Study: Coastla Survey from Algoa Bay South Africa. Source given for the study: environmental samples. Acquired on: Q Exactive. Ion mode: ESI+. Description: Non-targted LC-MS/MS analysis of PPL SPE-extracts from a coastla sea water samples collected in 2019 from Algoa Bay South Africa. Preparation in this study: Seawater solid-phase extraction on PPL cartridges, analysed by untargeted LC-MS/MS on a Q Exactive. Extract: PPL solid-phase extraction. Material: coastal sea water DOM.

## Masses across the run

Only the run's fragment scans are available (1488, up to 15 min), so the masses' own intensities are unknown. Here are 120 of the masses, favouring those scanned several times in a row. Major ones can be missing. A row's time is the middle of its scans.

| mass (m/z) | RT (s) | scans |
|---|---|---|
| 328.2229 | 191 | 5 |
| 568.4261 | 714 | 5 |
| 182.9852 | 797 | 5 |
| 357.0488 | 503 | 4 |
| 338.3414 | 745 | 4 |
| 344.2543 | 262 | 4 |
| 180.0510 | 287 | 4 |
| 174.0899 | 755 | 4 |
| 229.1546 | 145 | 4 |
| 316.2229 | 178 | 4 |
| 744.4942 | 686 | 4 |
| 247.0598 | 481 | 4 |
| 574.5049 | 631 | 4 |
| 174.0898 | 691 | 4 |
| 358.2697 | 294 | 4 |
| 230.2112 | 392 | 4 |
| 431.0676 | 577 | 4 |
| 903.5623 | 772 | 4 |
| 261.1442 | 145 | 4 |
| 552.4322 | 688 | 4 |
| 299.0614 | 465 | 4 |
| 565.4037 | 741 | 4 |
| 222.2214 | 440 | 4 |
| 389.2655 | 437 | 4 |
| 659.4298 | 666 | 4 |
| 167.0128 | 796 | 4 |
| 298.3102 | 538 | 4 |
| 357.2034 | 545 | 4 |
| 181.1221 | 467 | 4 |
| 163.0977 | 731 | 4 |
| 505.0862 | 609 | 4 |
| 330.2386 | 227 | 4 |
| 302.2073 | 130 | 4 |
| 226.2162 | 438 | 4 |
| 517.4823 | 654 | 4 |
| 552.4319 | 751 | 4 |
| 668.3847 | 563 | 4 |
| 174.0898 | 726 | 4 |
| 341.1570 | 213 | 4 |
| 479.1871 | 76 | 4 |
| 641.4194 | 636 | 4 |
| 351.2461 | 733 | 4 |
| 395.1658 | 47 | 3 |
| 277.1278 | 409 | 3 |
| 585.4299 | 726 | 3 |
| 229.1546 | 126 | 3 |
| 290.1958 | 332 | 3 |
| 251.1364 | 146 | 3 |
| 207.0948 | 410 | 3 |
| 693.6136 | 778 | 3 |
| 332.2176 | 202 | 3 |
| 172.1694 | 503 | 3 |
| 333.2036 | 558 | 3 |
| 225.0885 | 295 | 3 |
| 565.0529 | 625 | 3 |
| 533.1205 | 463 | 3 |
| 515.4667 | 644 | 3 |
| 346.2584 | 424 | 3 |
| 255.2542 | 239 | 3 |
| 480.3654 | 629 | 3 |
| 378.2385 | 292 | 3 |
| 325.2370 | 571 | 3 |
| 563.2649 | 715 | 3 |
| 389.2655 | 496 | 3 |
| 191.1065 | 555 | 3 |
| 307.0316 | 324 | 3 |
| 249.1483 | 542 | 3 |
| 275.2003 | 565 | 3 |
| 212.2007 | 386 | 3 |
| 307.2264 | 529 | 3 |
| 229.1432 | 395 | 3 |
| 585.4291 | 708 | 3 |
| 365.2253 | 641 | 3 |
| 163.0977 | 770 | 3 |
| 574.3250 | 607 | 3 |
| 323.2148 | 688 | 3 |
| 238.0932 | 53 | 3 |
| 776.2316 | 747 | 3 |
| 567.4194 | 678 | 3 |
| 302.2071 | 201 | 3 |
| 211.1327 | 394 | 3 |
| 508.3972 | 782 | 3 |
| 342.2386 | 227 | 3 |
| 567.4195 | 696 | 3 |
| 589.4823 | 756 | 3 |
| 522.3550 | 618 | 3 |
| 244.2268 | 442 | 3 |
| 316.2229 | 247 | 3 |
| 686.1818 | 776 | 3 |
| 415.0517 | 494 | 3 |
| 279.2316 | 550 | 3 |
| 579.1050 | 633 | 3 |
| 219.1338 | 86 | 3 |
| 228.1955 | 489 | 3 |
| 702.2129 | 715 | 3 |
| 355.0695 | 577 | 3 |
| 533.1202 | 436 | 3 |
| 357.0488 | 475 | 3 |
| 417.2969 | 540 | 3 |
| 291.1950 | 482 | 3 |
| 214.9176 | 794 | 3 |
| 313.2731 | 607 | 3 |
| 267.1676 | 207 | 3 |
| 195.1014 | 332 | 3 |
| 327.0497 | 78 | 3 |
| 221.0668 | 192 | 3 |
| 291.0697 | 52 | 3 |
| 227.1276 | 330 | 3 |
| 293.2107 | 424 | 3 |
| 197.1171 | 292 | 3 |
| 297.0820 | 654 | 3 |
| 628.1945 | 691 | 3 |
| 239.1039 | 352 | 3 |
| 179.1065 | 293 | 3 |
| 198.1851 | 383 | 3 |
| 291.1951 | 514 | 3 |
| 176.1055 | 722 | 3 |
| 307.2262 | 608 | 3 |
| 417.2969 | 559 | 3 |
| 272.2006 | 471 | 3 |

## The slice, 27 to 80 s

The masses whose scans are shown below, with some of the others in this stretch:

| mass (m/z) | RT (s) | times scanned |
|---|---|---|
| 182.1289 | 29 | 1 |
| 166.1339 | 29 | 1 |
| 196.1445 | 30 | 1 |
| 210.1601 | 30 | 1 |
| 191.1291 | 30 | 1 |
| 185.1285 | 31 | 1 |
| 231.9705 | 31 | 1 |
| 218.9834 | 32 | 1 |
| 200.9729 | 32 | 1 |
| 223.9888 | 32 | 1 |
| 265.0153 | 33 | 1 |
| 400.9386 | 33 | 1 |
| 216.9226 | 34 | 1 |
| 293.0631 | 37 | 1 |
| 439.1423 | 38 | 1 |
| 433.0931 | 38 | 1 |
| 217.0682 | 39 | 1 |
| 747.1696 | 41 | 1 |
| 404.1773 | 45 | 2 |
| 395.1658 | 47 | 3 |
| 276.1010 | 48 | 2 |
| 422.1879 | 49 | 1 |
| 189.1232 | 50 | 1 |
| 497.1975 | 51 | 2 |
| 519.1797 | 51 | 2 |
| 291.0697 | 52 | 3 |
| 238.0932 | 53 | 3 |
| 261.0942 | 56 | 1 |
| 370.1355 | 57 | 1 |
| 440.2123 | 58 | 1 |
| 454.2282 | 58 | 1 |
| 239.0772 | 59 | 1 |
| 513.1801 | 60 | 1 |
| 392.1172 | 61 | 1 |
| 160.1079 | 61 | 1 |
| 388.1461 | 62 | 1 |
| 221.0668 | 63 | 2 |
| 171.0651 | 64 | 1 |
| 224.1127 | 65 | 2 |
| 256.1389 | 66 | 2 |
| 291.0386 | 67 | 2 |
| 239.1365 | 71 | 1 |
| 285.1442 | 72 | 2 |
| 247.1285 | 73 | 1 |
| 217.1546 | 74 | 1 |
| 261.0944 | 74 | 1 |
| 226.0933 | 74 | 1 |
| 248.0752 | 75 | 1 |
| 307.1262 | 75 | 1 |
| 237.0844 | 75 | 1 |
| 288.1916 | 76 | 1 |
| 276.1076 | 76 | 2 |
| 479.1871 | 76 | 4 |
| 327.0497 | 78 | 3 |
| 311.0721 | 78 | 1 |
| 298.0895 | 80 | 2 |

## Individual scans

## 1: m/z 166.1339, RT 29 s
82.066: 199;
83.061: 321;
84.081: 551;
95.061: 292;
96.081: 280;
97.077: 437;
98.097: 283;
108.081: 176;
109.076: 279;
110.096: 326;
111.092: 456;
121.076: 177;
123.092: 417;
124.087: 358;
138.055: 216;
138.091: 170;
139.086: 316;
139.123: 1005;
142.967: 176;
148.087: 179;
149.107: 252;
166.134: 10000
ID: The ion is C9H16N3+. Confidence 0.94.
Assigned peaks: 82.066 = C5H8N+ loss of C4H8N2; 83.061 = C4H7N2+ loss of C5H9N; 84.081 = C5H10N+ loss of C4H6N2; 95.061 = C5H7N2+ loss of C4H9N; 96.081 = C6H10N+ loss of C3H6N2; 97.077 = C5H9N2+ loss of C4H7N; 98.097 = C6H12N+ loss of C3H4N2; 108.081 = C7H10N+ loss of C2H6N2; 109.076 = C6H9N2+ loss of C3H7N; 110.096 = C7H12N+ loss of C2H4N2; 111.092 = C6H11N2+ loss of C3H5N; 121.076 = C7H9N2+ loss of C2H7N; 123.092 = C7H11N2+ loss of C2H5N; 124.087 = C6H10N3+ loss of C3H6; 139.123 = C8H15N2+ loss of HCN; 149.107 = C9H13N2+ loss of NH3; 166.134 = C9H16N3+ precursor

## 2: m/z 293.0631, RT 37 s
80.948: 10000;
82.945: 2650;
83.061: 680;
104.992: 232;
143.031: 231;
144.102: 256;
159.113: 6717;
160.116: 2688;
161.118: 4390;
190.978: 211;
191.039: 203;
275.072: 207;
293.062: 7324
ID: Low-mass fragments fit 83.061 C4H7N2+.

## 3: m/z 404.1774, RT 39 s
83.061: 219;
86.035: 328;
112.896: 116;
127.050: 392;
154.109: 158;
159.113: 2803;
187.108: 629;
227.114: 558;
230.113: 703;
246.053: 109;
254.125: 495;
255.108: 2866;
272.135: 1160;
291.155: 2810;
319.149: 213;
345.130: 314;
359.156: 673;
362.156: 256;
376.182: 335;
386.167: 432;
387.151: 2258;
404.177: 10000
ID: Tentative composition C15H26N5O8+. Confidence 0.70.
Assigned peaks: 83.061 = C4H7N2+; 127.050 = C5H7N2O2+; 154.109 = C6H12N5+; 159.113 = C7H15N2O2+; 187.108 = C8H15N2O3+; 230.113 = C9H16N3O4+; 272.135 = C10H18N5O4+; 291.155 = C12H23N2O6+; 345.130 = C14H21N2O8+ loss of CH5N3; 359.156 = C14H23N4O7+ loss of CH3NO; 362.156 = C14H24N3O8+ loss of CH2N2; 376.182 = C14H26N5O7+ loss of CO; 386.167 = C15H24N5O7+ loss of H2O; 387.151 = C15H23N4O8+ loss of NH3; 404.177 = C15H26N5O8+ precursor

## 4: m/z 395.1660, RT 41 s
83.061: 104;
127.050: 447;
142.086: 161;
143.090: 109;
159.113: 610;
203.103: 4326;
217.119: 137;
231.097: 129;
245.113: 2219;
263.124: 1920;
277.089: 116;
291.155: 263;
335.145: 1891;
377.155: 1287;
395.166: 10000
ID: Candidate ion formulas, none certain: C15H27N2O10+, score 0.84. Top candidate: [M+H]+ of C15H26N2O10. Assuming C15H27N2O10+: peaks explained: 377.155 C15H25N2O9+, 335.145 C13H23N2O8+, 291.155 C12H23N2O6+, 263.124 C10H19N2O6+, 245.113 C10H17N2O5+, 203.103 C8H15N2O4+, 159.113 C7H15N2O2+, 127.050 C5H7N2O2+. Losses from the precursor: H2O to 377.155, C2H4O2 to 335.145, C5H8O4 to 263.124.

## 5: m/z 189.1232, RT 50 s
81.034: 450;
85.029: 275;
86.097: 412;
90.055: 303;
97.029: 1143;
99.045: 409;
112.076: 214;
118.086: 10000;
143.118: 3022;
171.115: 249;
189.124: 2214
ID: C8H17N2O3+; most likely C8H16N2O3 as [M+H]+. No structure assigned. Confidence 0.96.
Chance of each structure for C8H16N2O3 [M+H]+: Ala-Val, CC(N)C(=O)NC(C(=O)O)C(C)C, p=0.17; something else, p=0.83
Assigned peaks: 81.034 = C5H5O+; 86.097 = C5H12N+; 97.029 = C5H5O2+; 99.045 = C5H7O2+ loss of C3H10N2O; 118.086 = C5H12NO2+ loss of C3H5NO; 143.118 = C7H15N2O+ loss of CH2O2; 189.124 = C8H17N2O3+ precursor

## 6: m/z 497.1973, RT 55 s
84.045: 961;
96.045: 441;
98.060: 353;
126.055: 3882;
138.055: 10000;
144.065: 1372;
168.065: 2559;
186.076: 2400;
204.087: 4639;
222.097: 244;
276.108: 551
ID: (NAG)(NAM)-None, C19H32N2O13, [M+H]+, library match (level 2). SMILES CC(=O)NC1C(OC2C(CO)OC(O)C(NC(C)=O)C2OC(C)C(=O)O)OC(CO)C(O)C1O.
Assigned peaks: 84.045 = C4H6NO+; 98.060 = C5H8NO+; 126.055 = C6H8NO2+; 138.055 = C7H8NO2+; 144.065 = C6H10NO3+; 168.065 = C8H10NO3+; 186.076 = C8H12NO4+; 204.087 = C8H14NO5+ HexNAc oxonium; 276.108 = C11H18NO7+

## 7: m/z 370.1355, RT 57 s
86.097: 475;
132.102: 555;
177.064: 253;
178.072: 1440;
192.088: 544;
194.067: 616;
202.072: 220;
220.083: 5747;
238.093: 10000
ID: C14H20N5O7+; most likely C14H19N5O7 as [M+H]+. No structure assigned. Confidence 1.00.
Assigned peaks: 86.097 = C5H12N+; 132.102 = C6H14NO2+; 178.072 = C7H8N5O+; 238.093 = C9H12N5O3+

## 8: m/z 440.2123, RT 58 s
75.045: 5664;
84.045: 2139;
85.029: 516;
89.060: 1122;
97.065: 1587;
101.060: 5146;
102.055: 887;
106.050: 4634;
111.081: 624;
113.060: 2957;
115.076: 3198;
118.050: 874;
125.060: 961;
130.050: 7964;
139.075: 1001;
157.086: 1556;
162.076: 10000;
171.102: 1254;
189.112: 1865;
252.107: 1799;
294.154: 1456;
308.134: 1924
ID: Tentative composition C18H34NO11+. Confidence 0.69.
Assigned peaks: 75.045 = C3H7O2+; 84.045 = C4H6NO+; 85.029 = C4H5O2+; 89.060 = C4H9O2+; 97.065 = C6H9O+; 101.060 = C5H9O2+; 102.055 = C4H8NO2+; 106.050 = C3H8NO3+; 111.081 = C7H11O+; 113.060 = C6H9O2+; 115.076 = C6H11O2+; 118.050 = C4H8NO3+; 125.060 = C7H9O2+; 130.050 = C5H8NO3+; 139.075 = C8H11O2+; 157.086 = C8H13O3+; 162.076 = C6H12NO4+; 171.102 = C9H15O3+; 189.112 = C9H17O4+; 252.107 = C9H18NO7+; 308.134 = C12H22NO8+

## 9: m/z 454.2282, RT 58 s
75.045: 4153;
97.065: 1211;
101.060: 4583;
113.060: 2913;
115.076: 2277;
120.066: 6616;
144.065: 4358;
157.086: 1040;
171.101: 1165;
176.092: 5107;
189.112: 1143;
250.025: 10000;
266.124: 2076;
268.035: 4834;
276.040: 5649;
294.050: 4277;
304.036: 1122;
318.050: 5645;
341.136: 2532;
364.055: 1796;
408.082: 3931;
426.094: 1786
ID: Low-mass fragments fit 171.101 C9H15O3+, 157.086 C8H13O3+, 144.065 C6H10NO3+, 120.066 C4H10NO3+, 115.076 C6H11O2+, 113.060 C6H9O2+, 101.060 C5H9O2+, 97.065 C6H9O+, 75.045 C3H7O2+.

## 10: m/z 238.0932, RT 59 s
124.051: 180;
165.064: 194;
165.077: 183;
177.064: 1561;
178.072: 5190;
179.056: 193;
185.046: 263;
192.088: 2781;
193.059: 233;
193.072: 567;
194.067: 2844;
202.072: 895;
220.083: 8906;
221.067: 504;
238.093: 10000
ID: [M+H]+ of Biopterin (C9H11N5O3); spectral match. c12nc(C(O)C(C)O)cnc1[nH]c(N)nc2=O Stereochemistry is not determined.
Assigned peaks: 124.051 = C5H6N3O+; 165.077 = C7H9N4O+ loss of C2H3NO2; 177.064 = C7H7N5O+•; 178.072 = C7H8N5O+ loss of C2H4O2; 179.056 = C7H7N4O2+ loss of C2H5NO; 185.046 = C9H5N4O+ loss of 2 H2O + NH3; 192.088 = C8H10N5O+ loss of CH2O2; 193.072 = C8H9N4O2+ loss of CH3NO; 194.067 = C7H8N5O2+ loss of C2H4O; 202.072 = C9H8N5O+ loss of 2 H2O; 220.083 = C9H10N5O2+ loss of H2O; 221.067 = C9H9N4O3+ loss of NH3; 238.093 = C9H12N5O3+ precursor

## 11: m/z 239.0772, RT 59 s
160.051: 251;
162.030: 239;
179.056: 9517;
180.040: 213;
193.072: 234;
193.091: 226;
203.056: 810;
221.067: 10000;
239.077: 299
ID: The ion is C9H11N4O4+. Confidence 1.00.
Assigned peaks: 179.056 = C7H7N4O2+ loss of C2H4O2; 203.056 = C9H7N4O2+ loss of 2 H2O; 221.067 = C9H9N4O3+ loss of H2O; 239.077 = C9H11N4O4+ precursor

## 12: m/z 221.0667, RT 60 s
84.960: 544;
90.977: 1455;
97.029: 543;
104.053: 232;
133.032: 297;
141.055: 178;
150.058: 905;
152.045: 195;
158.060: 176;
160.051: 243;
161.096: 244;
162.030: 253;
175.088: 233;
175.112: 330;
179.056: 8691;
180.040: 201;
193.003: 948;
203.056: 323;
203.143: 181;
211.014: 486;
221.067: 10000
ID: C9H9N4O3+; most likely C9H8N4O3 as [M+H]+. No structure assigned. Confidence 0.79.
Assigned peaks: 97.029 = C5H5O2+; 179.056 = C7H7N4O2+ loss of C2H2O; 221.067 = C9H9N4O3+ precursor

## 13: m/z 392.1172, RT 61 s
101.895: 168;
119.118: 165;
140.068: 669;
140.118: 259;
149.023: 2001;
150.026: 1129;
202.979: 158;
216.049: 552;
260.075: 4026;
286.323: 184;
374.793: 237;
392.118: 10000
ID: Elutes with scan 7, and the two masses fit one molecule, C14H19N5O7, as [M+H]+ there and [M+Na]+ here. The ion is then C14H19N5NaO7+.
Assigned peaks: 119.118 = C5H15N2O+; 140.068 = C5H11NNaO2+; 140.118 = C7H14N3+; 149.023 = C8H5O3+; 216.049 = C7H7N5NaO2+; 260.075 = C9H11N5NaO3+; 392.118 = C14H19N5NaO7+ precursor

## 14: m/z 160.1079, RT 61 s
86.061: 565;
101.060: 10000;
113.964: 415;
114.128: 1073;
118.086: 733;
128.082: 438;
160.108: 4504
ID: C6H14N3O2+; most likely C6H13N3O2 as [M+H]+. No structure assigned. Confidence 0.98.
Chance of each structure for C6H13N3O2 [M+H]+: Guanidinobutyric acid methyl ester, COC(=O)CCCNC(=N)N, p=0.37; delta-guanidinovaleric acid, N=C(N)NCCCCC(=O)O, p=0.07; something else, p=0.56
Assigned peaks: 86.061 = C4H8NO+ loss of C2H6N2O; 101.060 = C5H9O2+ loss of CH5N3; 118.086 = C5H12NO2+ loss of CH2N2; 128.082 = C5H10N3O+ loss of CH4O; 160.108 = C6H14N3O2+ precursor

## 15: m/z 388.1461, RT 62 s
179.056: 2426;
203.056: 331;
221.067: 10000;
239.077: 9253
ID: Tentative composition C14H22N5O8+. Confidence 0.59.

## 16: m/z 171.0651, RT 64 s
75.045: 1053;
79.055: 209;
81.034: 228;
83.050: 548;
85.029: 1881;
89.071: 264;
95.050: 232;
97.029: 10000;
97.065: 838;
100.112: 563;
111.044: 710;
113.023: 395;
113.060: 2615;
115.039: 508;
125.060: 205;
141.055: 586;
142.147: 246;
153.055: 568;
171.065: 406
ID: The ion is C8H11O4+. Confidence 0.99.
Assigned peaks: 75.045 = C3H7O2+ loss of C5H4O2; 83.050 = C5H7O+ loss of C3H4O3; 85.029 = C4H5O2+ loss of C4H6O2; 97.029 = C5H5O2+ loss of C3H6O2; 97.065 = C6H9O+ loss of C2H2O3; 111.044 = C6H7O2+ loss of C2H4O2; 113.060 = C6H9O2+ loss of C2H2O2; 115.039 = C5H7O3+ loss of C3H4O; 141.055 = C7H9O3+ loss of CH2O; 153.055 = C8H9O3+ loss of H2O; 171.065 = C8H11O4+ precursor

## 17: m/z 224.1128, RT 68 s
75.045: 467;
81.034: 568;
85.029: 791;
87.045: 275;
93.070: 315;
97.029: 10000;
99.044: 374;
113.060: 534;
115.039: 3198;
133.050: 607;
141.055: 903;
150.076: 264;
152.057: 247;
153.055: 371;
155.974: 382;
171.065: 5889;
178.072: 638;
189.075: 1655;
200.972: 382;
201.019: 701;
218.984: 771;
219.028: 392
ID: C8H18NO6+; most likely C8H14O6 as [M+NH4]+. No structure assigned. Confidence 0.97.
Assigned peaks: 75.045 = C3H7O2+; 81.034 = C5H5O+; 85.029 = C4H5O2+; 97.029 = C5H5O2+; 113.060 = C6H9O2+; 115.039 = C5H7O3+; 133.050 = C5H9O4+ loss of C3H9NO2; 141.055 = C7H9O3+; 171.065 = C8H11O4+ loss of 2 H2O + NH3; 189.075 = C8H13O5+ loss of H2O + NH3

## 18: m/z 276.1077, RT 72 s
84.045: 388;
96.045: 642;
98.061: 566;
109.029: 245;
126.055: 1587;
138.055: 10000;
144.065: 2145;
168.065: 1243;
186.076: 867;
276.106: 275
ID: The ion is C11H18NO7+. Confidence 1.00.
Assigned peaks: 96.045 = C5H6NO+; 98.061 = C5H8NO+; 126.055 = C6H8NO2+; 138.055 = C7H8NO2+; 144.065 = C6H10NO3+; 168.065 = C8H10NO3+; 186.076 = C8H12NO4+ loss of C3H6O3; 276.106 = C11H18NO7+ precursor

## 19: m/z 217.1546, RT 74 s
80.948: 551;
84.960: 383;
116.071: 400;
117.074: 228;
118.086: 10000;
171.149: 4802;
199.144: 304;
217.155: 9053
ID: C10H21N2O3+; most likely C10H20N2O3 as [M+H]+. No structure assigned. Confidence 0.99. Likely class: Carboxylic acids and derivatives.
Assigned peaks: 118.086 = C5H12NO2+ loss of C5H9NO; 171.149 = C9H19N2O+ loss of CH2O2; 217.155 = C10H21N2O3+ precursor

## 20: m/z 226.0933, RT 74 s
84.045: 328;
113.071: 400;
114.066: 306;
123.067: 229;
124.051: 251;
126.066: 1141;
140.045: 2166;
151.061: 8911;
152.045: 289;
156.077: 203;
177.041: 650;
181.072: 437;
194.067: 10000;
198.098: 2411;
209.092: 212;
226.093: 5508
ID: C8H12N5O3+; most likely C8H11N5O3 as [M+H]+. No structure assigned. Confidence 0.97.
Assigned peaks: 113.071 = C5H9N2O+; 126.066 = C5H8N3O+; 140.045 = C5H6N3O2+ loss of C3H6N2O; 151.061 = C6H7N4O+ loss of C2H5NO2; 177.041 = C7H5N4O2+; 181.072 = C7H9N4O2+ loss of CH3NO; 194.067 = C7H8N5O2+ loss of CH4O; 198.098 = C7H12N5O2+ loss of CO; 226.093 = C8H12N5O3+ precursor

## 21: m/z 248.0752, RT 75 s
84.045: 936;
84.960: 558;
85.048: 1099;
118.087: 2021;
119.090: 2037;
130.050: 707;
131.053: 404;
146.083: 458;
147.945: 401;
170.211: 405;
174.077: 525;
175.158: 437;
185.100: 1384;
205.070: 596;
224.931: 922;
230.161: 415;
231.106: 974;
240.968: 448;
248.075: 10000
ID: Elutes with scan 20, and together they fit one molecule, C8H11N5O3, as [M+H]+ there and [M+Na]+ here. So this ion is probably C8H11N5NaO3+.

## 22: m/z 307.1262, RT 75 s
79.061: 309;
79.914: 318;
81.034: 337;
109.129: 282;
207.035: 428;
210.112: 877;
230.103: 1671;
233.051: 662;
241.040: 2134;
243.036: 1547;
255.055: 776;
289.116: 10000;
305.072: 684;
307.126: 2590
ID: [M+Na]+ of C13H20N2O5: Palythene, CC=CNC1=C(OC)C(=NCC(=O)O)CC(O)(CO)C1. Another ion of the same compound would help confirm this. Confidence 0.92.
Assigned peaks: 210.112 = C11H16NO3+ loss of C2H4NNaO2; 230.103 = C10H16NO5+ loss of C3H4NNa; 289.116 = C13H18N2NaO4+ loss of H2O; 307.126 = C13H20N2NaO5+ precursor

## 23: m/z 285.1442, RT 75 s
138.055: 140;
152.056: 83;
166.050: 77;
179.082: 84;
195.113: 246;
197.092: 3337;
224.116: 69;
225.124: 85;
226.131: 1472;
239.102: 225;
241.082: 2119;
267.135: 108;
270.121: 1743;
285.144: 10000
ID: Elutes with scan 22, and together they fit one molecule, C13H20N2O5, as [M+Na]+ there and [M+H]+ here. C13H20N2O5, seen as [M+H]+. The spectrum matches Palythene, CC=CNC1=C(OC)C(=NCC(=O)O)CC(O)(CO)C1 (MSI level 2). Ambiguous: CCC=NC1=C(OC)C(=NCC(=O)O)CC(O)(CO)C1 fits too.
Assigned peaks: 138.055 = C7H8NO2+; 179.082 = C9H11N2O2+; 195.113 = C10H15N2O2+ loss of C3H6O3; 197.092 = C9H13N2O3+ loss of C4H8O2; 226.131 = C11H18N2O3+•; 239.102 = C11H15N2O4+ loss of C2H6O; 241.082 = C10H13N2O5+ loss of C3H8; 267.135 = C13H19N2O4+ loss of H2O; 270.121 = C12H18N2O5+•; 285.144 = C13H21N2O5+ precursor

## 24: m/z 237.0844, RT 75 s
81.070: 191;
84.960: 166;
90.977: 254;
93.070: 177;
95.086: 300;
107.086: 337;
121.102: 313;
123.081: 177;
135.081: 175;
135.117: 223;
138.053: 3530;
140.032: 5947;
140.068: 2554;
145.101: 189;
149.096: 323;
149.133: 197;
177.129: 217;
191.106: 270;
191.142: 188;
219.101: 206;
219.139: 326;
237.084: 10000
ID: C9H14N2NaO4+; most likely C9H14N2O4 as [M+Na]+. No structure assigned. Confidence 0.93.
Chance of each structure for C9H14N2O4 [M+Na]+: 1-(2-acetamidoacetyl)pyrrolidine-2-carboxylic acid, CC(=O)NCC(=O)N1CCCC1C(=O)O, p=0.10; CC(NC=O)C(=O)N1CCCC1C(=O)O (in silico), p=0.04; something else, p=0.86
Assigned peaks: 95.086 = C7H11+; 107.086 = C8H11+; 121.102 = C9H13+; 138.053 = C5H9NNaO2+ loss of C4H5NO2; 140.032 = C4H7NNaO3+ loss of C5H7NO; 140.068 = C5H11NNaO2+ loss of C4H3NO2; 237.084 = C9H14N2NaO4+ precursor

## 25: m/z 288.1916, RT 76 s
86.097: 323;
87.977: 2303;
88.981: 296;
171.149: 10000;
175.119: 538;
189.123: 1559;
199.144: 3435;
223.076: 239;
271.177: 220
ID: C13H26N3O4+; most likely C13H25N3O4 as [M+H]+. No structure assigned. Confidence 0.97.
Chance of each structure for C13H25N3O4 [M+H]+: Val-Val-Ala, CC(NC(=O)C(NC(=O)C(N)C(C)C)C(C)C)C(=O)O, p=0.18; something else, p=0.82
Assigned peaks: 171.149 = C9H19N2O+; 189.123 = C8H17N2O3+ loss of C5H9NO; 199.144 = C10H19N2O2+ loss of C3H7NO2

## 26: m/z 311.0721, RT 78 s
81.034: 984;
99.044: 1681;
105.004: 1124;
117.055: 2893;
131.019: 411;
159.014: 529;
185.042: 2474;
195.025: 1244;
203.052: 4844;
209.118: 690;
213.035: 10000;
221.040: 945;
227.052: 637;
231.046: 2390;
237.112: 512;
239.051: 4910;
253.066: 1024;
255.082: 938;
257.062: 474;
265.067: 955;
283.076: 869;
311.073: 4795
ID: Ion C9H15N2O10+; neutral C9H14N2O10, RDBE 4; structure open.
Assigned peaks: 81.034 = C5H5O+; 99.044 = C5H7O2+; 117.055 = C5H9O3+; 195.025 = C4H7N2O7+; 203.052 = C3H11N2O8+; 213.035 = C4H9N2O8+ loss of C5H6O2; 221.040 = C6H9N2O7+ loss of C3H6O3; 227.052 = C5H11N2O8+ loss of C4H4O2; 231.046 = C4H11N2O9+ loss of C5H4O; 239.051 = C6H11N2O8+ loss of C3H4O2; 253.066 = C7H13N2O8+ loss of C2H2O2; 257.062 = C6H13N2O9+ loss of C3H2O; 265.067 = C8H13N2O8+ loss of CH2O2; 311.073 = C9H15N2O10+ precursor

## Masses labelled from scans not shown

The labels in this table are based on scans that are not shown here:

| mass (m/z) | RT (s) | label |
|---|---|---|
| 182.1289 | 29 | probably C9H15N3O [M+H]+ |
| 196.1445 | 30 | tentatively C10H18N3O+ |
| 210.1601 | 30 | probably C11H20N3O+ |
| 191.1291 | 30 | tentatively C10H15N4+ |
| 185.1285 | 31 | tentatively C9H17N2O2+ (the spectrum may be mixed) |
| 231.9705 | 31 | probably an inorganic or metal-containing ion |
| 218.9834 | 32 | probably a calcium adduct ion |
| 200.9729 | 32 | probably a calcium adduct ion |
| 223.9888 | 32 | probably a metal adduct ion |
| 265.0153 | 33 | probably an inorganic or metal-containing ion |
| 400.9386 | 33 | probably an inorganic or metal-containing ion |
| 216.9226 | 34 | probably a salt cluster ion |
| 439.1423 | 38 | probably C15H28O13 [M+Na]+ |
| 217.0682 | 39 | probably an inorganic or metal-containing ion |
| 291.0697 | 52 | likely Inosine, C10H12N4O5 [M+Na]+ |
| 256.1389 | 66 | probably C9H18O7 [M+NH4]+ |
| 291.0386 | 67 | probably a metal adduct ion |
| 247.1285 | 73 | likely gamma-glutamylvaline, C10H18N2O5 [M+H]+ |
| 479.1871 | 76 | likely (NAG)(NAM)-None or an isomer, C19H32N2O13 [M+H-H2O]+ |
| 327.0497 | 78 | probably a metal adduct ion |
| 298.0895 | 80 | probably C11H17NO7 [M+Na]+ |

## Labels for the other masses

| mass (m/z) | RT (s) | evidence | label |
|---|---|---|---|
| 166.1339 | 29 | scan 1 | C9H16N3+ |
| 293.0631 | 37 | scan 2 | no label |
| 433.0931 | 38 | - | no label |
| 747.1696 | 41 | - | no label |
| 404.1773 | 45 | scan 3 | tentatively C15H26N5O8+ |
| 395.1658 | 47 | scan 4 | no label |
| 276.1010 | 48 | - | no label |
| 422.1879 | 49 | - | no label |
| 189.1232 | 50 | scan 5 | probably C8H16N2O3 [M+H]+ |
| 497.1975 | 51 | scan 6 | putatively (NAG)(NAM)-None, C19H32N2O13 [M+H]+ |
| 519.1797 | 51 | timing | probably [M+Na]+ of the molecule that gives 497.1975 (putatively (NAG)(NAM)-None) |
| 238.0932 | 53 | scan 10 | putatively Biopterin, C9H11N5O3 [M+H]+ |
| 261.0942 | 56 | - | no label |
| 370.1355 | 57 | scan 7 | probably C14H19N5O7 [M+H]+ |
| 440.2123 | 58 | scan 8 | tentatively C18H34NO11+ |
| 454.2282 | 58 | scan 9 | no label |
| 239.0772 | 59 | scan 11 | C9H11N4O4+ |
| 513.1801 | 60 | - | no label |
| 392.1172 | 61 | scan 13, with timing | probably [M+Na]+ of the molecule that gives 370.1355 (C14H19N5O7) |
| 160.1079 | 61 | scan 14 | probably C6H13N3O2 [M+H]+ |
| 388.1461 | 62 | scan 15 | tentatively C14H22N5O8+ |
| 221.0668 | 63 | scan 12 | probably C9H8N4O3 [M+H]+ |
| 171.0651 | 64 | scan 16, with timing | probably [M+H-2H2O]+ of the molecule that gives 224.1127 (C8H14O6) |
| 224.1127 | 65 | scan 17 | probably C8H14O6 [M+NH4]+ |
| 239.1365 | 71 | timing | probably [M+Na]+ of the molecule that gives 217.1546 (C10H20N2O3) |
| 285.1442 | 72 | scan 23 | putatively Palythene or an isomer, C13H20N2O5 [M+H]+ |
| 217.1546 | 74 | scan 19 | probably C10H20N2O3 [M+H]+ |
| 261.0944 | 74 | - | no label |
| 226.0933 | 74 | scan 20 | probably C8H11N5O3 [M+H]+ |
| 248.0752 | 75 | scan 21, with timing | probably [M+Na]+ of the molecule that gives 226.0933 (C8H11N5O3) |
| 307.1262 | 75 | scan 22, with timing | probably [M+Na]+ of the molecule that gives 285.1442 (putatively Palythene or an isomer) |
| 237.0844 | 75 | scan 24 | probably C9H14N2O4 [M+Na]+ |
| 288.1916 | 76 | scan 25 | probably C13H25N3O4 [M+H]+ |
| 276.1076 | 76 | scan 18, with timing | probably [M+H]+ of the molecule that gives 298.0895 (C11H17NO7) |
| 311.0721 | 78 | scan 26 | C9H15N2O10+ |

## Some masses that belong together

- At 51 s, 2 masses probably come from one molecule, putatively (NAG)(NAM)-None (C19H32N2O13): 497.1975 [M+H]+ and 519.1797 [M+Na]+.
- At 57 s, 2 masses probably come from one molecule, C14H19N5O7: 370.1355 [M+H]+ and 392.1172 [M+Na]+.
- At 65 s, 2 masses probably come from one molecule, C8H14O6: 224.1127 [M+NH4]+ and 171.0651 [M+H-2H2O]+.
- At 72 s, 2 masses probably come from one molecule, putatively Palythene or an isomer (C13H20N2O5): 285.1442 [M+H]+ and 307.1262 [M+Na]+.
- At 74 s, 2 masses probably come from one molecule, C10H20N2O3: 217.1546 [M+H]+ and 239.1365 [M+Na]+.
- At 74 s, 2 masses probably come from one molecule, C8H11N5O3: 226.0933 [M+H]+ and 248.0752 [M+Na]+.
- At 80 s, 2 masses probably come from one molecule, C11H17NO7: 298.0895 [M+Na]+ and 276.1076 [M+H]+.